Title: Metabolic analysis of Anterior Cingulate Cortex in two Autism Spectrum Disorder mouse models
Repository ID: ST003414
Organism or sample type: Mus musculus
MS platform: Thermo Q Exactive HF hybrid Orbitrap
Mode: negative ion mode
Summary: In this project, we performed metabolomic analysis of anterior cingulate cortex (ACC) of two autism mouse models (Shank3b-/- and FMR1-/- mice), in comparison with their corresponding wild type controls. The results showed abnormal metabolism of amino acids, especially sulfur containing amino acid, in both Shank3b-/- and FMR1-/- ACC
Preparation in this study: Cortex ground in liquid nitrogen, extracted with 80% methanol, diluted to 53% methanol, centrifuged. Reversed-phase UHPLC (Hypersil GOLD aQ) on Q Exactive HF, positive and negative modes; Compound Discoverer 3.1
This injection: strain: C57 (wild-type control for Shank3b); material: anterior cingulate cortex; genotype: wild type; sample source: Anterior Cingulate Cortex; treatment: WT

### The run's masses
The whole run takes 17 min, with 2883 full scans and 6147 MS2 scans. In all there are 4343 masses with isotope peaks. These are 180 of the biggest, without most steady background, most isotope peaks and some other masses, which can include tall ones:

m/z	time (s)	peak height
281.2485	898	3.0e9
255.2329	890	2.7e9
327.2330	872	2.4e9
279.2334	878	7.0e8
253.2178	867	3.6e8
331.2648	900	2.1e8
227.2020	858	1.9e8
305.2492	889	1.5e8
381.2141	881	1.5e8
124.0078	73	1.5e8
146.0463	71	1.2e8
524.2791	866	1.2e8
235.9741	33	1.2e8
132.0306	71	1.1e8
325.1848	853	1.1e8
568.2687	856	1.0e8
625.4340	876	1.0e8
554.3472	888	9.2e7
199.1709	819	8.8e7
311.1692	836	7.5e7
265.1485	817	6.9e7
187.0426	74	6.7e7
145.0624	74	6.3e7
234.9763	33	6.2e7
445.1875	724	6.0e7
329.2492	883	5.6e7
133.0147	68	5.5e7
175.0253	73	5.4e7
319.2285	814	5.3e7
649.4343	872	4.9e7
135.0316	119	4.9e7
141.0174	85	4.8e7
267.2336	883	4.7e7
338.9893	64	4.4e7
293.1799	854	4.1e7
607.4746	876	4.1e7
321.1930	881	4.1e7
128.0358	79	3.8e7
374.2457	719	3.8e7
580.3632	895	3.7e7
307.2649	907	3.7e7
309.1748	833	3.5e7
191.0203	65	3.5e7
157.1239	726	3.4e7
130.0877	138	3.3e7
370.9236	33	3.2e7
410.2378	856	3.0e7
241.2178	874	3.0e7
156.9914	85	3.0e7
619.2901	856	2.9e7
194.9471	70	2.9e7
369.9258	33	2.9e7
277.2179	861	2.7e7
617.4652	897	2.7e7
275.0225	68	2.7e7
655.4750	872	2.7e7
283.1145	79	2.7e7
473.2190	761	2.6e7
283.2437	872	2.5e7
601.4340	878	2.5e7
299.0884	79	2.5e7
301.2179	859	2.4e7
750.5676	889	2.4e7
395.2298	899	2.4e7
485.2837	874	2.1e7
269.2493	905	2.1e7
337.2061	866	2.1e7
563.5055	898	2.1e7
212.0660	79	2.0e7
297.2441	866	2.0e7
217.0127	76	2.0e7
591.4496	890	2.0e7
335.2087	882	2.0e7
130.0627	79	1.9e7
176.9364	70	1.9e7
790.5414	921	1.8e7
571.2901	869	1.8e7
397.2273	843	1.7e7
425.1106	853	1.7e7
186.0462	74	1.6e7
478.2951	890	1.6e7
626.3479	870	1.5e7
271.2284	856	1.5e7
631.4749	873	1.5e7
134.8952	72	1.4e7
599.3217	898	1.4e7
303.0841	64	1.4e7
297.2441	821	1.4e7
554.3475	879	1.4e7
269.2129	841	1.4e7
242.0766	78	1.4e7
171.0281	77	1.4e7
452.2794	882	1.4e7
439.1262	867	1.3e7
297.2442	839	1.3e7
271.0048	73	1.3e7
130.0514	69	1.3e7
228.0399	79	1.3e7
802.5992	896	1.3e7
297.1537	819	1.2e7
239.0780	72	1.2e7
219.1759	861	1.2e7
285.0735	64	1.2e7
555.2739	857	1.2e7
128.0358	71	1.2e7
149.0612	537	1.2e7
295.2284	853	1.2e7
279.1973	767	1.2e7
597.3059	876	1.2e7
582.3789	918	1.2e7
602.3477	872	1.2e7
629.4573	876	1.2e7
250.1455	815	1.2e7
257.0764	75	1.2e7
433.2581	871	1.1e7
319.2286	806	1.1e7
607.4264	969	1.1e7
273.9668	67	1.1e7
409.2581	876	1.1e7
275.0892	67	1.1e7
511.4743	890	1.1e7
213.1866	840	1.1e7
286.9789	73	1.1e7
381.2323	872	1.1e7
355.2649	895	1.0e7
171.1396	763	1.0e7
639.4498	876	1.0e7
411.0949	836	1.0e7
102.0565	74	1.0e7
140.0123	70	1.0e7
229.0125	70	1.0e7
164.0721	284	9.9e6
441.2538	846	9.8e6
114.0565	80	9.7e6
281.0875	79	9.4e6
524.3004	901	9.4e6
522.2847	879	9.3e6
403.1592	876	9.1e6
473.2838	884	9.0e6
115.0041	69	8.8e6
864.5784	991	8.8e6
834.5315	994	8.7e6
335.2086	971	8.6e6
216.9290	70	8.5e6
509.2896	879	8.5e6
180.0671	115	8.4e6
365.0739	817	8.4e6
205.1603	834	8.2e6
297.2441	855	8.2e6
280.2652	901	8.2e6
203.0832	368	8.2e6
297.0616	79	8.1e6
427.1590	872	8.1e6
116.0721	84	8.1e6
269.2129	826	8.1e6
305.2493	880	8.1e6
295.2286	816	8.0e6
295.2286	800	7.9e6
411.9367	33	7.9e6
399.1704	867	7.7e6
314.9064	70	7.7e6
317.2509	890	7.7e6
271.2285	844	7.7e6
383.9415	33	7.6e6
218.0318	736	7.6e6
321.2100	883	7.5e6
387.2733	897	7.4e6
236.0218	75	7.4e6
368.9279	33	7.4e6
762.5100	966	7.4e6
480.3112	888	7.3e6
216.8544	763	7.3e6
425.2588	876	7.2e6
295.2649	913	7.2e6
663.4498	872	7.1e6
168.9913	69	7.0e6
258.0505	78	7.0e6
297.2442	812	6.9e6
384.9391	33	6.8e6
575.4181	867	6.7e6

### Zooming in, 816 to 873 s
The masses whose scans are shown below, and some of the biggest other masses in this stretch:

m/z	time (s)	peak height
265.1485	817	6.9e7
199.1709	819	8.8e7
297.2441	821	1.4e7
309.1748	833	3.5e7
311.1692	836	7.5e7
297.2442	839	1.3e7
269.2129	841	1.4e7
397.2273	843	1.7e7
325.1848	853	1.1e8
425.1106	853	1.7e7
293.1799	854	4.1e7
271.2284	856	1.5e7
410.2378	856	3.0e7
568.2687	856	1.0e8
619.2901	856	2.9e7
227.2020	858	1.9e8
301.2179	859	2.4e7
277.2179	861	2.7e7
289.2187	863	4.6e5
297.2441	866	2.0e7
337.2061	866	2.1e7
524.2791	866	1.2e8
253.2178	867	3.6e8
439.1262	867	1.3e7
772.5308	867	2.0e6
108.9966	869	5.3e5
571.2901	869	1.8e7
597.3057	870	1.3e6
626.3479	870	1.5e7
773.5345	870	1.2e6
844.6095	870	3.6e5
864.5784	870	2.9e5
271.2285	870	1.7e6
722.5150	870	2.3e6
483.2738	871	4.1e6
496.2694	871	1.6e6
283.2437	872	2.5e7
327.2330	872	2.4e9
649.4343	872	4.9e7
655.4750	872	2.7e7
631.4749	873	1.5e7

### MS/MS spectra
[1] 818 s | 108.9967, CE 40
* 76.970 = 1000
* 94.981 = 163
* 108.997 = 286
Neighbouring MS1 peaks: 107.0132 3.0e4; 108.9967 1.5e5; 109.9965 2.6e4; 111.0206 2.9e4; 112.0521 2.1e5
Ion C2H5O3S-, likely [M-H]- of C2H6O3S; structure open. A better scan would help confirm this.
Ranked candidates for C2H6O3S [M-H]-:
- C=S(=O)(O)OC: 0.18
- Methyl methanesulfonate, COS(C)(=O)=O: 0.03
- something else: 0.79
Annotated peaks:
- 108.997 precursor
- 94.981 CH3O3S- loss of CH2
- 76.970 CHO2S- loss of CH4O

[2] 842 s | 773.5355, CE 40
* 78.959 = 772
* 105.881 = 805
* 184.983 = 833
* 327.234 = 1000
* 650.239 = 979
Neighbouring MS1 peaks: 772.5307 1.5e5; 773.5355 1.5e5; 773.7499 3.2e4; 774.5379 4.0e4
Likely the lipid PA 38:2 (C41H77O8P, [M+HCOO]-). Some main peaks are unassigned, so the spectrum may be mixed.

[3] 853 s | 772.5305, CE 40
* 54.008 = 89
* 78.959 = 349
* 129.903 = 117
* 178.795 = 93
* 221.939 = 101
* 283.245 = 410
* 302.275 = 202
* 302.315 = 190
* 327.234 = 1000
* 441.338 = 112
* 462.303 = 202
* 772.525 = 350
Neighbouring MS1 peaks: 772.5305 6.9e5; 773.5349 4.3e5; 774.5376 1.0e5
Ion C45H75NO7P-, likely [M-H]- of C45H76NO7P; structure open.
Annotated peaks:
- 772.525 precursor
- 462.303 C30H40NO3-
- 441.338 C29H45O3-
- 327.234 C22H31O2-
- 283.245 C21H31-
- 78.959 O3P-

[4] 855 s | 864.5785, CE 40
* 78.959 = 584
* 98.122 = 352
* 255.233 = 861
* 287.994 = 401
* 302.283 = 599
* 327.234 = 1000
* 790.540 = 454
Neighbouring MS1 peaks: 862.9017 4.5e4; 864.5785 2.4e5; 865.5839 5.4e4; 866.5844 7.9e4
Lipid: PC 16:0_22:6 (C46H80NO8P, [M+CH3COO]-). Chain lengths come from the fragments; sn-positions and double-bond positions are open.
Annotated peaks:
- 790.540 C45H77NO8P- loss of C3H6O2
- 327.234 C22H31O2-
- 255.233 C16H31O2-
- 78.959 O3P-

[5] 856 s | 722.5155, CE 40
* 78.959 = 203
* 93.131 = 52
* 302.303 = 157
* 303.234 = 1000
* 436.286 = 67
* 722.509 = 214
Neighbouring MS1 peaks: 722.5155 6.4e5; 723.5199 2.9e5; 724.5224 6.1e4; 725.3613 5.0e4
Ion C41H73NO7P-, likely [M-H]- of C41H74NO7P; structure open. Class: Glycerophospholipids.
Annotated peaks:
- 722.509 precursor
- 303.234 C20H31O2-
- 78.959 O3P-

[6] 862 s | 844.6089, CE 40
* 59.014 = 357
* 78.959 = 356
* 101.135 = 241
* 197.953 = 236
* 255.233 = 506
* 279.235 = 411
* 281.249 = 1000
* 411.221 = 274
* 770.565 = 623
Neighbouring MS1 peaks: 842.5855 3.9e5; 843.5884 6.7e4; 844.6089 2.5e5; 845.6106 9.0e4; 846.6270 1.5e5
The ion is C46H87NO10P-.
Annotated peaks:
- 281.249 C18H33O2-
- 279.235 C18H31O2-
- 255.233 C16H31O2-
- 78.959 O3P-
- 59.014 C2H3O2-

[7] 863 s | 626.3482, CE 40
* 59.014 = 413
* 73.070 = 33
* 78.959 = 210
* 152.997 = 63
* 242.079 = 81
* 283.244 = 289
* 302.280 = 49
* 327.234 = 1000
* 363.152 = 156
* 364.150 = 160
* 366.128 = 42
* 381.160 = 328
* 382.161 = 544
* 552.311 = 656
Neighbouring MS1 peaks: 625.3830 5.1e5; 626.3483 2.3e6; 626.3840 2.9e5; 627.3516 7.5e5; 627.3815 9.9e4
Tentatively the lipid LPC 22:6 (C30H50NO7P, [M+CH3COO]-).
Annotated peaks:
- 552.311 C29H47NO7P- loss of C3H6O2
- 327.234 C22H31O2-
- 283.244 C21H31-
- 152.997 C3H6O5P-
- 78.959 O3P-
- 59.014 C2H3O2-

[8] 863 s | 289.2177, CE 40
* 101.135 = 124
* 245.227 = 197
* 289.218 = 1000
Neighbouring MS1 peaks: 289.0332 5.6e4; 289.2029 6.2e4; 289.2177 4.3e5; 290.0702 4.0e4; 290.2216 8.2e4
The ion is C19H29O2-. A better scan would help confirm this.

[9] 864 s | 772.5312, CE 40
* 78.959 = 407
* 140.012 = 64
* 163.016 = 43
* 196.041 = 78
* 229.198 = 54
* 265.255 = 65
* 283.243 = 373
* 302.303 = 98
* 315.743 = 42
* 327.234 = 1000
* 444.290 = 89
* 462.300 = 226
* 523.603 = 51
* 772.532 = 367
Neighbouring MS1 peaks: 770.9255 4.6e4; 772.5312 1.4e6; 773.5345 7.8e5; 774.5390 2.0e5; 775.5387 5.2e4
Ion C45H75NO7P-, likely [M-H]- of C45H76NO7P; structure open. Class: Glycerophospholipids.
Annotated peaks:
- 772.532 precursor
- 462.300 C23H45NO6P-
- 444.290 C23H43NO5P-
- 327.234 C22H31O2-
- 265.255 C18H33O-
- 163.016 C5H8O4P-
- 140.012 C2H7NO4P-
- 78.959 O3P-

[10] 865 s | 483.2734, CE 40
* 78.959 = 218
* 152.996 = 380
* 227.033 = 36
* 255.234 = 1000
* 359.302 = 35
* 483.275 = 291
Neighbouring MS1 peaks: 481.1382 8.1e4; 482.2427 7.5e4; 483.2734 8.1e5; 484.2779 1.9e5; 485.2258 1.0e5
Lipid: LPG 16:0 (C22H45O9P, [M-H]-).
Annotated peaks:
- 483.275 precursor
- 255.234 C16H31O2-
- 152.996 C3H6O5P-
- 78.959 O3P-

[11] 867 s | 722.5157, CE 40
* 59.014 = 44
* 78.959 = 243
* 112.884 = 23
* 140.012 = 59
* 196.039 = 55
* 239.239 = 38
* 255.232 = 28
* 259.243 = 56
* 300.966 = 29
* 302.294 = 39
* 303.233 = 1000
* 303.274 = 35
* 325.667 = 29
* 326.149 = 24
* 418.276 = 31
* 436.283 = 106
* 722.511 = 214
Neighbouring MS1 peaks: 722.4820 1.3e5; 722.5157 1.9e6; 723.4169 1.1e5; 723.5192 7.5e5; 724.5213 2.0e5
Ion C41H73NO7P-, likely [M-H]- of C41H74NO7P; structure open. Class: Glycerophospholipids.
Annotated peaks:
- 722.511 precursor
- 303.233 C20H31O2-
- 259.243 C19H31-
- 196.039 C5H11NO5P-
- 140.012 C2H7NO4P-
- 78.959 O3P-
- 59.014 C2H3O2-

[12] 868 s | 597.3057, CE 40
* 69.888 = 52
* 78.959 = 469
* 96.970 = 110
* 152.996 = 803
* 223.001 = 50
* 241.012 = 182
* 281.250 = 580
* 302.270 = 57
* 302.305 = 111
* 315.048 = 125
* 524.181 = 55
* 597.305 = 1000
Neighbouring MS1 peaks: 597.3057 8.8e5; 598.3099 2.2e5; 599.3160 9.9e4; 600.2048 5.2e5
Level 3: LPI 18:1 | C27H51O12P | [M-H]-. Double-bond position and branching are not determined.
Annotated peaks:
- 597.305 precursor
- 281.250 C18H33O2-
- 241.012 C6H10O8P-
- 152.996 C3H6O5P-
- 96.970 H2O4P-
- 78.959 O3P-

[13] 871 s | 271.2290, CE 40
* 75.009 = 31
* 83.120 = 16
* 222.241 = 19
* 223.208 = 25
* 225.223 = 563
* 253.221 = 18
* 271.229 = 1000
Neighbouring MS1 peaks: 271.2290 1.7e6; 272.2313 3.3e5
The ion is C16H31O3-. Class: Fatty Acyls.
Annotated peaks:
- 271.229 precursor
- 225.223 C15H29O- loss of CH2O2
- 223.208 C15H27O- loss of CH4O2
- 75.009 C2H3O3-

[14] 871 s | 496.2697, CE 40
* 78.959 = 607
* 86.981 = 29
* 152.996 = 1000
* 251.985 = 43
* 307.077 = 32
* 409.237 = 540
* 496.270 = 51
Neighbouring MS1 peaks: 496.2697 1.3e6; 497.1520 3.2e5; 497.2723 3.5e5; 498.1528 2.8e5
Likely the lipid LPS 16:0 (C22H44NO9P, [M-H]-).
Annotated peaks:
- 496.270 precursor
- 409.237 C19H38O7P- loss of C3H5NO2
- 152.996 C3H6O5P-
- 78.959 O3P-

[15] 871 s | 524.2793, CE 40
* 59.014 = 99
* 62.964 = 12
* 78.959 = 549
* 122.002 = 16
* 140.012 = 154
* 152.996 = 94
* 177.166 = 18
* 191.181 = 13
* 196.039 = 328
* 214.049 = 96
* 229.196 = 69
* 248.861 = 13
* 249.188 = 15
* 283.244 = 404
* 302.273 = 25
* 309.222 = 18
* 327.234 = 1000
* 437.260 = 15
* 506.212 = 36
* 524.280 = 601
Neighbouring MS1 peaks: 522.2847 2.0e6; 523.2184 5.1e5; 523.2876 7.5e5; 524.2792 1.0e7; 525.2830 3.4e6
Level 3: LPE 22:6 | C27H44NO7P | [M-H]-. Double-bond position and branching are not determined.
Annotated peaks:
- 524.280 precursor
- 327.234 C22H31O2-
- 283.244 C21H31-
- 229.196 C17H25-
- 214.049 C5H13NO6P-
- 196.039 C5H11NO5P-
- 152.996 C3H6O5P-
- 140.012 C2H7NO4P-
- 78.959 O3P-
- 59.014 C2H3O2-

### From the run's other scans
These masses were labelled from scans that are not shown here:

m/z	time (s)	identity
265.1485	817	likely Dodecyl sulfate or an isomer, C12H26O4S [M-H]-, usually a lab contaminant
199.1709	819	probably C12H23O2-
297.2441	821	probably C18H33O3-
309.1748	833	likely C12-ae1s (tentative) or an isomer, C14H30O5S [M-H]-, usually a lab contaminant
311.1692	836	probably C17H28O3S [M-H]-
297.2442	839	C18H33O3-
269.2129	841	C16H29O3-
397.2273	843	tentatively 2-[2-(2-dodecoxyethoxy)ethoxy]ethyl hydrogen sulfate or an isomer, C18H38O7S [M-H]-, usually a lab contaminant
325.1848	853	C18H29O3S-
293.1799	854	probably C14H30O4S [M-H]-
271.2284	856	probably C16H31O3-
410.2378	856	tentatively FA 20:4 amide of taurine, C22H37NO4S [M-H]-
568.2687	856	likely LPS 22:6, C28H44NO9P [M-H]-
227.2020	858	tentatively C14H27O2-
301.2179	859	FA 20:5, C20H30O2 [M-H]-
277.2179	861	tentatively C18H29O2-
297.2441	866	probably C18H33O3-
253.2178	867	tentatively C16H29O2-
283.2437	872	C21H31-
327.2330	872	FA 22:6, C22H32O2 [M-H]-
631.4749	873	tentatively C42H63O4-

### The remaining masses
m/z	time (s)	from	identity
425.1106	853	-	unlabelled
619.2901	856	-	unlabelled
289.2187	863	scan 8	probably C19H29O2-
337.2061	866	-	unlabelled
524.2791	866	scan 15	LPE 22:6, C27H44NO7P [M-H]-
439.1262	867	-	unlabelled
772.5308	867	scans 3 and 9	probably C45H76NO7P [M-H]-
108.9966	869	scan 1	probably C2H6O3S [M-H]-
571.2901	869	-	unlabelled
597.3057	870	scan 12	LPI 18:1, C27H51O12P [M-H]-
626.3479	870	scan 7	tentatively LPC 22:6, C30H50NO7P [M+CH3COO]-
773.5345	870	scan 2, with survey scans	probably an isotope peak of 772.5308, and not the ion that its scan alone suggests
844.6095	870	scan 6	C46H87NO10P-
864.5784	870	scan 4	PC 16:0_22:6, C46H80NO8P [M+CH3COO]-
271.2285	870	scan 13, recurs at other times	C16H31O3- (perhaps background, or a peak's tail)
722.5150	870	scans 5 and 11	probably C41H74NO7P [M-H]-
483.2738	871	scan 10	LPG 16:0, C22H45O9P [M-H]-
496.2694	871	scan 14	likely LPS 16:0, C22H44NO9P [M-H]-
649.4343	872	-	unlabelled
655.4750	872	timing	probably [2M-H]- of the molecule that gives 327.2330 (FA 22:6)

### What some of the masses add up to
- At 872 s, 2 masses probably come from one molecule, FA 22:6 (C22H32O2): 327.2330 [M-H]- and 655.4750 [2M-H]-.